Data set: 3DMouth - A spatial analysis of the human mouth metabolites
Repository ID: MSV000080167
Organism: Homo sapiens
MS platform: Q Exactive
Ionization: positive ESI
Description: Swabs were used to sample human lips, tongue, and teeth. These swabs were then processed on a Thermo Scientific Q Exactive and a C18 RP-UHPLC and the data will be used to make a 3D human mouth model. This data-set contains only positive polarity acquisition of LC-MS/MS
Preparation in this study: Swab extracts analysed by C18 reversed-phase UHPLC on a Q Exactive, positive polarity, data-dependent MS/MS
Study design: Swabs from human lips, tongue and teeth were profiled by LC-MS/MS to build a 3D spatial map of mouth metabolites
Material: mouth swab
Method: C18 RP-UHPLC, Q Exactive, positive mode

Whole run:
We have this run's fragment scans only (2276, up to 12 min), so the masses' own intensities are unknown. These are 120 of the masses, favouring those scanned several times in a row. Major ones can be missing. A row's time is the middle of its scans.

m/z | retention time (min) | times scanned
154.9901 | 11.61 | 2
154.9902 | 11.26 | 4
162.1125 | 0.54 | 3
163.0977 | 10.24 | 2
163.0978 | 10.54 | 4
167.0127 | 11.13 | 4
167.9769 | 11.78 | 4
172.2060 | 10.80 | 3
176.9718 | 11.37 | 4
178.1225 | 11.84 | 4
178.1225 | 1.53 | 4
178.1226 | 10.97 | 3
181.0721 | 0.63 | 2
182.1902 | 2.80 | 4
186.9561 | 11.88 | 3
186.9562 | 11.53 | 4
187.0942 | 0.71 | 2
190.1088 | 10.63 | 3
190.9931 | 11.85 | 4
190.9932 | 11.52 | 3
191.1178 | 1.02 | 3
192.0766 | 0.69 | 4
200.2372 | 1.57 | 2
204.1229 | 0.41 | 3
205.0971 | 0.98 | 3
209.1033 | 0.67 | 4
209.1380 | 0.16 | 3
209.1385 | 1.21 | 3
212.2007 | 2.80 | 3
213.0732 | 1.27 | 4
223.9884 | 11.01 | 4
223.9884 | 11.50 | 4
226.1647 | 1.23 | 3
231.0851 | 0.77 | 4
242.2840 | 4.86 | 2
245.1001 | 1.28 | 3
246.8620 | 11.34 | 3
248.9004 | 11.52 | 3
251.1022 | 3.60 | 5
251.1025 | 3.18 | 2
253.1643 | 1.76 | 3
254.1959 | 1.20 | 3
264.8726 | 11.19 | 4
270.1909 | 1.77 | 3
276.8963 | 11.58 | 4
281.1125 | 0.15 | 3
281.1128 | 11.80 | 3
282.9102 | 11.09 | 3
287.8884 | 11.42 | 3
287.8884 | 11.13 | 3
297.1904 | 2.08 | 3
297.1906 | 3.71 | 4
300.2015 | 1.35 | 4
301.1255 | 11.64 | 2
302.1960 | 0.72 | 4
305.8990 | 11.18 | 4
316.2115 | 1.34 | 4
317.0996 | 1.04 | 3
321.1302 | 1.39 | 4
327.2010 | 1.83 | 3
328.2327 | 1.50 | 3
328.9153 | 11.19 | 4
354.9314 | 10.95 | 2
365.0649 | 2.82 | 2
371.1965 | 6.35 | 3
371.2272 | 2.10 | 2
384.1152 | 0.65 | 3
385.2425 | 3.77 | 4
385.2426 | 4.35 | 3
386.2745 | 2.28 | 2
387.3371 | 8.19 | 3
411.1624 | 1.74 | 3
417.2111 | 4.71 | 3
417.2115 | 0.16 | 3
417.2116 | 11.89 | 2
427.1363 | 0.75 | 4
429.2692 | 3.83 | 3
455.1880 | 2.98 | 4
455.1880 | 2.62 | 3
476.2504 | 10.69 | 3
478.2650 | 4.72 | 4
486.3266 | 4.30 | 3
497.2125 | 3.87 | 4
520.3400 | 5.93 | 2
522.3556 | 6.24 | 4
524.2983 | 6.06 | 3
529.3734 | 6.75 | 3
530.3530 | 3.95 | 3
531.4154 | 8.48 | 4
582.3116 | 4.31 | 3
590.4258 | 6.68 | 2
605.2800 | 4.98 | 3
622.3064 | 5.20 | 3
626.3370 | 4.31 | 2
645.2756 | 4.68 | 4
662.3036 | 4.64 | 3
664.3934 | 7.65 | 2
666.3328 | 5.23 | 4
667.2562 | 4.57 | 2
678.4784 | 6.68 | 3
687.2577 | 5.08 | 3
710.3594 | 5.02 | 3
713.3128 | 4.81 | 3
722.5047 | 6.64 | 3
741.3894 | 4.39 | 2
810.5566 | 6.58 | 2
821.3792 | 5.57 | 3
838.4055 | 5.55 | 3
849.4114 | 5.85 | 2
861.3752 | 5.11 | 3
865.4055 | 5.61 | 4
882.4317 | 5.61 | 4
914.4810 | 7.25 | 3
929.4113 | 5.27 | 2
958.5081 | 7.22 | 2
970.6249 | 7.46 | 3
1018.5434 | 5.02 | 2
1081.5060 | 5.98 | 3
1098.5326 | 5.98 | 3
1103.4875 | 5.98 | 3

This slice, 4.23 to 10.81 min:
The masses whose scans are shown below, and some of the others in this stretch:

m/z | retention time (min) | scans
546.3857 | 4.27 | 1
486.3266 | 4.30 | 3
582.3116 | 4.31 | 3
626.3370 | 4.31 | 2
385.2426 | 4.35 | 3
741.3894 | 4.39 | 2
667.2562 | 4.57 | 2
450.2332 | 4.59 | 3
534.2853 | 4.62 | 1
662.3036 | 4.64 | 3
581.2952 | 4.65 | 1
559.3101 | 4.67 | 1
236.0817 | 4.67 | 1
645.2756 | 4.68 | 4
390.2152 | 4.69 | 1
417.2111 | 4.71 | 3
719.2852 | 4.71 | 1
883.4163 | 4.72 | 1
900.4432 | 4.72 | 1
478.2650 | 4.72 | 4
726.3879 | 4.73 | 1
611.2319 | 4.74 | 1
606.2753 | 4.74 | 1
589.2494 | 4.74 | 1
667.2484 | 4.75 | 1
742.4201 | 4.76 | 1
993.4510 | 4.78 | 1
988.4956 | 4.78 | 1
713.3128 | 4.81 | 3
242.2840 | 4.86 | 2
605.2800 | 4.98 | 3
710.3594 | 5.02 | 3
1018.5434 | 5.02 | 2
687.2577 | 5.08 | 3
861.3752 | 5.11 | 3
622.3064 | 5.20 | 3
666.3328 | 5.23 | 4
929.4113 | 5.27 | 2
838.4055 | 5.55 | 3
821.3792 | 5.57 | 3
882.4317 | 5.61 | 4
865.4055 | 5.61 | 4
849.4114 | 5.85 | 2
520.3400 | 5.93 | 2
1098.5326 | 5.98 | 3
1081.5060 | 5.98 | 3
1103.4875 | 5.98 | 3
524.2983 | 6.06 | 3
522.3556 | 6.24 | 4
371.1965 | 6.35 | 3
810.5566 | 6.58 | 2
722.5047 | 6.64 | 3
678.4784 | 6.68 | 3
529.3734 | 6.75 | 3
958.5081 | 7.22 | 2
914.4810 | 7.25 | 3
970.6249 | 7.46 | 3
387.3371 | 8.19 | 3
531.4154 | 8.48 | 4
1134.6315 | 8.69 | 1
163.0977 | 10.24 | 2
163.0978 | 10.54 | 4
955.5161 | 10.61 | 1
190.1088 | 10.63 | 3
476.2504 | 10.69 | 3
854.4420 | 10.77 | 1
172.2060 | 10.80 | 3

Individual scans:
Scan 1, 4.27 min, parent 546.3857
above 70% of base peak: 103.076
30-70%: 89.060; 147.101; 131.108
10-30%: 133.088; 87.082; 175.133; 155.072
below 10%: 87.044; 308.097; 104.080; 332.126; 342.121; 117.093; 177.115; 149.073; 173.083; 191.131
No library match. No confident formula. Fragments with one fitting formula: 103.076 C5H11O2+, 89.060 C4H9O2+, 87.044 C4H7O2+. Possible markers: 89.060 (polyethylene glycol unit).

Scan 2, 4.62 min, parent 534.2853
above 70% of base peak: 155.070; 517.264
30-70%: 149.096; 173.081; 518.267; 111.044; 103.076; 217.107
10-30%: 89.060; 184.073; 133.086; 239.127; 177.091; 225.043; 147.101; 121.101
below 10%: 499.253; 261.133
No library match. No confident formula. Fragments with one fitting formula: 121.101 C9H13+, 111.044 C6H7O2+, 103.076 C5H11O2+, 89.060 C4H9O2+. Possible markers: 89.060 (polyethylene glycol unit).

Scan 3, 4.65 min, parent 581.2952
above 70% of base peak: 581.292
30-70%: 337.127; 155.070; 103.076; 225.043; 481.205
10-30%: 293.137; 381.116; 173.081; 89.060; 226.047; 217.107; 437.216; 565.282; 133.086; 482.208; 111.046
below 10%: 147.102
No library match. No confident formula. Fragments with one fitting formula: 103.076 C5H11O2+, 89.060 C4H9O2+. Possible markers: 89.060 (polyethylene glycol unit).

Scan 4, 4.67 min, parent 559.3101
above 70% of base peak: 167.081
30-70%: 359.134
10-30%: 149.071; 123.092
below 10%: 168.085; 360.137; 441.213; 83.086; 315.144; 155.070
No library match. No confident formula. Fragments with one fitting formula: 123.092 C7H11N2+, 83.086 C6H11+.

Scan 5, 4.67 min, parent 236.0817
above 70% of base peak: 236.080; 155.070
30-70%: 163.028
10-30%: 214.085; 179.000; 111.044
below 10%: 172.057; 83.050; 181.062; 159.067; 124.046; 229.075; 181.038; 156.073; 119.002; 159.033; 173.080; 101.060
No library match. No confident formula. Fragments with one fitting formula: 111.044 C6H7O2+, 101.060 C5H9O2+, 83.050 C5H7O+.

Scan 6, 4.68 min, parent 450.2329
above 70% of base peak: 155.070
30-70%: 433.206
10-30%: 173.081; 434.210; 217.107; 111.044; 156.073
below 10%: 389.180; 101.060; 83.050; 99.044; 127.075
Fragment formulas: 433.206 C20H33O10+, 217.107 C10H17O5+, 111.044 C6H7O2+. Likely 1,4,7,14,17,20-hexaoxacyclohexacosane-8,13,21,26-tetrone, O=C1CCCCC(=O)OCCOCCOC(=O)CCCCC(=O)OCCOCCO1 (C20H32O10, [M+NH4]+). Class: Carboxylic acids and derivatives.
Possible structures for C20H32O10 [M+NH4]+ (probability): 1,4,7,14,17,20-hexaoxacyclohexacosane-8,13,21,26-tetrone, O=C1CCCCC(=O)OCCOCCOC(=O)CCCCC(=O)OCCOCCO1: 0.74; something else: 0.26

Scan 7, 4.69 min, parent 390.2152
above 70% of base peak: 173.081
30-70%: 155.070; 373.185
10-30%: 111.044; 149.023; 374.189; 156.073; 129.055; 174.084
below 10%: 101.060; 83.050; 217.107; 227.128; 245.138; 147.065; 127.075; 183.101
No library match. No confident formula. Fragments with one fitting formula: 101.060 C5H9O2+, 83.050 C5H7O+.

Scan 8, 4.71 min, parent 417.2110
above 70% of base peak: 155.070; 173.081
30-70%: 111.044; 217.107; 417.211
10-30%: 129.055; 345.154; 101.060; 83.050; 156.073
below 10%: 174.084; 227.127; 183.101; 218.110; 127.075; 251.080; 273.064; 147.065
Ion C20H33O9+, likely [M+H]+ of C20H32O9; structure open.
Possible structures for C20H32O9 [M+H]+ (probability): O=C1CCCCC(=O)OCCOCCOC(=O)CCCCC(=O)OCCCCO1 (in silico): 0.12; CC1CCOC(=O)CCCCC(=O)OCCOCCOC(=O)CCCCC(=O)O1 (in silico): 0.03; something else: 0.85

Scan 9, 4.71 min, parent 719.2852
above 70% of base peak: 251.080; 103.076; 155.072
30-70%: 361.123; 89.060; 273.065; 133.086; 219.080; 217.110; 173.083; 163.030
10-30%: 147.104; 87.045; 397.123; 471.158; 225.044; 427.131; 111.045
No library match. No confident formula. Fragments with one fitting formula: 111.045 C6H7O2+, 103.076 C5H11O2+, 89.060 C4H9O2+. Possible markers: 89.060 (polyethylene glycol unit).

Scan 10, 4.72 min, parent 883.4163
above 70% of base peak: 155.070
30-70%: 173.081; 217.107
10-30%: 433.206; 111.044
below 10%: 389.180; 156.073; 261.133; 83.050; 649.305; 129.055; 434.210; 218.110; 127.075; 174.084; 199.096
Tentative composition C40H67O21+.

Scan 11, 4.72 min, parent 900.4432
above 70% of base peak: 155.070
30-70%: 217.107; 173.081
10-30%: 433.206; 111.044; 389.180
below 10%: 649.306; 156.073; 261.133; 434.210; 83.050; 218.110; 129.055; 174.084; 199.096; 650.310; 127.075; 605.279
Ion C40H70NO21+, likely [M+NH4]+ of C40H66O21; structure open.

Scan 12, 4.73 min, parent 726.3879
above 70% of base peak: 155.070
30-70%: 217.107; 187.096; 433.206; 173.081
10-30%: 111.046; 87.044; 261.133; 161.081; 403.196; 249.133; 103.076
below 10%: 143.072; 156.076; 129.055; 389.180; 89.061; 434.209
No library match. No confident formula. Fragments with one fitting formula: 103.076 C5H11O2+, 87.044 C4H7O2+.

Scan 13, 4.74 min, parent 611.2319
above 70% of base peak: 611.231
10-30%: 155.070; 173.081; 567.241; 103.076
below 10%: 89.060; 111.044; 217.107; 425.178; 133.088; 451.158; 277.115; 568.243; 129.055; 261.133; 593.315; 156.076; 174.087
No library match. No confident formula. Fragments with one fitting formula: 103.076 C5H11O2+, 89.060 C4H9O2+. Possible markers: 89.060 (polyethylene glycol unit).

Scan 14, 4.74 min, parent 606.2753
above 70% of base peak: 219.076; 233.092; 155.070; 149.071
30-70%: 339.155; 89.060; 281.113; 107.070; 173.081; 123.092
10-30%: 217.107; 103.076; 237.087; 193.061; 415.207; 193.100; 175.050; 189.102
Tentative composition C28H40N5O10+.

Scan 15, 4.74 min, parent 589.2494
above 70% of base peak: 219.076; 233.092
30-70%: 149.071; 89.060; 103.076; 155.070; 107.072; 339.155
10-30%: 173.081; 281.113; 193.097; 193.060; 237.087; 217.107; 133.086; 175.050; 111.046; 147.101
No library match. No confident formula. Fragments with one fitting formula: 103.076 C5H11O2+, 89.060 C4H9O2+. Possible markers: 89.060 (polyethylene glycol unit).

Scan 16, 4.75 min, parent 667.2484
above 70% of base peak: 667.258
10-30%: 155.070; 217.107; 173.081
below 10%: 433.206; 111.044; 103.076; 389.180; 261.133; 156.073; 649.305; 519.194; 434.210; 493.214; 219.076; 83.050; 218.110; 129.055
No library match. No confident formula. Fragments with one fitting formula: 103.076 C5H11O2+, 83.050 C5H7O+.

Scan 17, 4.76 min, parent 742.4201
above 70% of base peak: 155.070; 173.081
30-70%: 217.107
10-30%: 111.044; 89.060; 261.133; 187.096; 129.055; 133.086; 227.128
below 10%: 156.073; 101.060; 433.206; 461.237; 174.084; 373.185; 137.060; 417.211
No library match. Candidate ion formulas, none certain: C34H64NO16+ 0.68. Top candidate: [M+NH4]+ of C34H60O16. If C34H64NO16+: assigned ions: 217.107 C10H17O5+, 111.044 C6H7O2+.

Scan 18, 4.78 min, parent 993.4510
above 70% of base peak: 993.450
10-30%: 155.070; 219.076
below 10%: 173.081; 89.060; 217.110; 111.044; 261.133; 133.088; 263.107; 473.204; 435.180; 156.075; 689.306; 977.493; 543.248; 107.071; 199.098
Ion C44H74NaO23+, likely [M+Na]+ of C44H74O23; structure open. Another ion of the same compound would help confirm this.

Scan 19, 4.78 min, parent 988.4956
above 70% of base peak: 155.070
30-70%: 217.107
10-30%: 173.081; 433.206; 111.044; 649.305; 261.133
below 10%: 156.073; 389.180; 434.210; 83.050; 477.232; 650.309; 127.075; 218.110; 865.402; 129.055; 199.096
Comes out with scan 18, and together they fit one molecule, C44H74O23, as [M+Na]+ there and [M+NH4]+ here. So this ion is probably C44H78NO23+.

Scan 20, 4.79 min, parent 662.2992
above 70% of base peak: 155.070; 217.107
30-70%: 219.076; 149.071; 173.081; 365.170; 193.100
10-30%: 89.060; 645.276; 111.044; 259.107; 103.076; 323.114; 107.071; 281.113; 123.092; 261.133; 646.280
Tentative composition C31H44N5O11+.

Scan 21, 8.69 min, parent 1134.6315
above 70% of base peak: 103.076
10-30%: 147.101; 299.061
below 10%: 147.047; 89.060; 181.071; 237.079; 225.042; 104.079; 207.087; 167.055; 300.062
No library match. No confident formula. Fragments with one fitting formula: 103.076 C5H11O2+, 89.060 C4H9O2+.

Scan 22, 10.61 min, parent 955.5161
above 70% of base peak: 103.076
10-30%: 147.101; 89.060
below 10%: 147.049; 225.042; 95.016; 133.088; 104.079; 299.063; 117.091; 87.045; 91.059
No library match. No confident formula. Fragments with one fitting formula: 103.076 C5H11O2+, 89.060 C4H9O2+.

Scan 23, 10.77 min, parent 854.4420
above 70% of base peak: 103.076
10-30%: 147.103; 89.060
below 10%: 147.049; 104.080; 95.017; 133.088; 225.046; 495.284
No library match. No confident formula. Fragments with one fitting formula: 103.076 C5H11O2+, 89.060 C4H9O2+.

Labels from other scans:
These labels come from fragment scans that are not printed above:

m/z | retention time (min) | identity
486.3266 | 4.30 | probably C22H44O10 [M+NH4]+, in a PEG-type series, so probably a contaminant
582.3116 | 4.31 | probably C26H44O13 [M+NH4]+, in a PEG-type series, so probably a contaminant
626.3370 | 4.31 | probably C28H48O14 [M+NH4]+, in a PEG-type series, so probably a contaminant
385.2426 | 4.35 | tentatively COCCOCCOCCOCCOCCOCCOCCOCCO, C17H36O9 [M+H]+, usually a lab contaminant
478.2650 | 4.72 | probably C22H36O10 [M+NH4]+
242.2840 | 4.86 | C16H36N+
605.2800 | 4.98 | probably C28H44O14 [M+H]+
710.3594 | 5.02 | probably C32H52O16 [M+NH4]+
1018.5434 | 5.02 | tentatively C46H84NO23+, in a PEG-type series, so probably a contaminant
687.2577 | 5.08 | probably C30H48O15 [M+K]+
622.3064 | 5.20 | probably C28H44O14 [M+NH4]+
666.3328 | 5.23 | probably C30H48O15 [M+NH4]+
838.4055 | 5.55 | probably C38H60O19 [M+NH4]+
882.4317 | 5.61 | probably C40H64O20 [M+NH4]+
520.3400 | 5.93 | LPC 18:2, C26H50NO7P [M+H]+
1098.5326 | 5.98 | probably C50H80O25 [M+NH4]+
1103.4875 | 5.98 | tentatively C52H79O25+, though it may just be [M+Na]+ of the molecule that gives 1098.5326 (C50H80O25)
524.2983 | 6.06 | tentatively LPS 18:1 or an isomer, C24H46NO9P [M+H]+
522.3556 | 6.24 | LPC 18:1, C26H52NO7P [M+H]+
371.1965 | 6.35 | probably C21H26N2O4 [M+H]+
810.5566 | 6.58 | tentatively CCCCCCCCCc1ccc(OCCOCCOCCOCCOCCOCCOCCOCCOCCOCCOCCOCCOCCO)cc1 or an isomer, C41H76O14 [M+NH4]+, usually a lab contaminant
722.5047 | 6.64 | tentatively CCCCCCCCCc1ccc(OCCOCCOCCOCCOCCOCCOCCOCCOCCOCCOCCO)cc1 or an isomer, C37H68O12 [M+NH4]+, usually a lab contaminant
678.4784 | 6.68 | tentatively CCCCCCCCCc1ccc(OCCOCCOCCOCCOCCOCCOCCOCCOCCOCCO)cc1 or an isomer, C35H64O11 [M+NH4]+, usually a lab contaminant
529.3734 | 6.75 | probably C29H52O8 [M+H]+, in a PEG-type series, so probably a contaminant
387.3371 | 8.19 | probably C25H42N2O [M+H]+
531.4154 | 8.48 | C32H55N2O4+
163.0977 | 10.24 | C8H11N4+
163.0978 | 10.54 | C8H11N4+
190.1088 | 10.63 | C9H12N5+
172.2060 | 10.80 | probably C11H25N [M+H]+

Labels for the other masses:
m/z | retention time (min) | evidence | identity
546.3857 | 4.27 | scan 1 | unknown
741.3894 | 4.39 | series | likely an ethoxylated polymer, one of a series with steps of C2H4O
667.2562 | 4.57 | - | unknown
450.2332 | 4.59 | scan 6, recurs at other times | likely 1,4,7,14,17,20-hexaoxacyclohexacosane-8,13,21,26-tetrone, C20H32O10 [M+NH4]+, usually a lab contaminant (perhaps background, or a peak's tail)
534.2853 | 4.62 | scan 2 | unknown
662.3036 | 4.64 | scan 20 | tentatively C31H44N5O11+
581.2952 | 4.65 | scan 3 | unknown
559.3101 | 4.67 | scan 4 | unknown
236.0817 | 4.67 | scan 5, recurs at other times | unknown (perhaps background, or a peak's tail)
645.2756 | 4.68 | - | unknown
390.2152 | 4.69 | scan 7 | unknown
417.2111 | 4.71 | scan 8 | probably C20H32O9 [M+H]+
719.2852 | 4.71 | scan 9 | unknown
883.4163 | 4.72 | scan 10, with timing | probably [M+H]+ of the molecule that gives 900.4432 (C40H66O21)
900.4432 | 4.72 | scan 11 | probably C40H66O21 [M+NH4]+
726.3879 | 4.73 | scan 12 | unknown
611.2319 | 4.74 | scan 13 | unknown
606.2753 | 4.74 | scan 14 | tentatively C28H40N5O10+
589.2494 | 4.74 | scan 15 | unknown
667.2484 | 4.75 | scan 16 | unknown
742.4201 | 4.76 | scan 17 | unknown
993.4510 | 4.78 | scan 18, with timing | probably [M+Na]+ of the molecule that gives 988.4956 (C44H74O23)
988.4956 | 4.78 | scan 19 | probably C44H74O23 [M+NH4]+
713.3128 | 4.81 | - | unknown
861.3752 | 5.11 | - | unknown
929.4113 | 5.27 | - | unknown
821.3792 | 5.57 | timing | probably [M+H]+ of the molecule that gives 838.4055 (C38H60O19)
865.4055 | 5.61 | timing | probably [M+H]+ of the molecule that gives 882.4317 (C40H64O20)
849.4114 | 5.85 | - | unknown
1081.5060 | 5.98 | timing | probably [M+H]+ of the molecule that gives 1098.5326 (C50H80O25)
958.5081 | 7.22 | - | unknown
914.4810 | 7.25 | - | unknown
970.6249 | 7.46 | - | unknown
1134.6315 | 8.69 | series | likely an ethoxylated polymer, one of a series with steps of C2H4O
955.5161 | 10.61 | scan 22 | unknown
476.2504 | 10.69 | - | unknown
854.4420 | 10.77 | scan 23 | unknown

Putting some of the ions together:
- At 4.72 min, 2 masses probably come from one molecule, C40H66O21: 900.4432 [M+NH4]+ and 883.4163 [M+H]+.
- At 4.78 min, 2 masses probably come from one molecule, C44H74O23: 988.4956 [M+NH4]+ and 993.4510 [M+Na]+.
- At 5.55 min, 2 masses probably come from one molecule, C38H60O19: 838.4055 [M+NH4]+ and 821.3792 [M+H]+.
- At 5.61 min, 2 masses probably come from one molecule, C40H64O20: 882.4317 [M+NH4]+ and 865.4055 [M+H]+.
- At 5.98 min, 2 masses probably come from one molecule, C50H80O25: 1098.5326 [M+NH4]+ and 1081.5060 [M+H]+.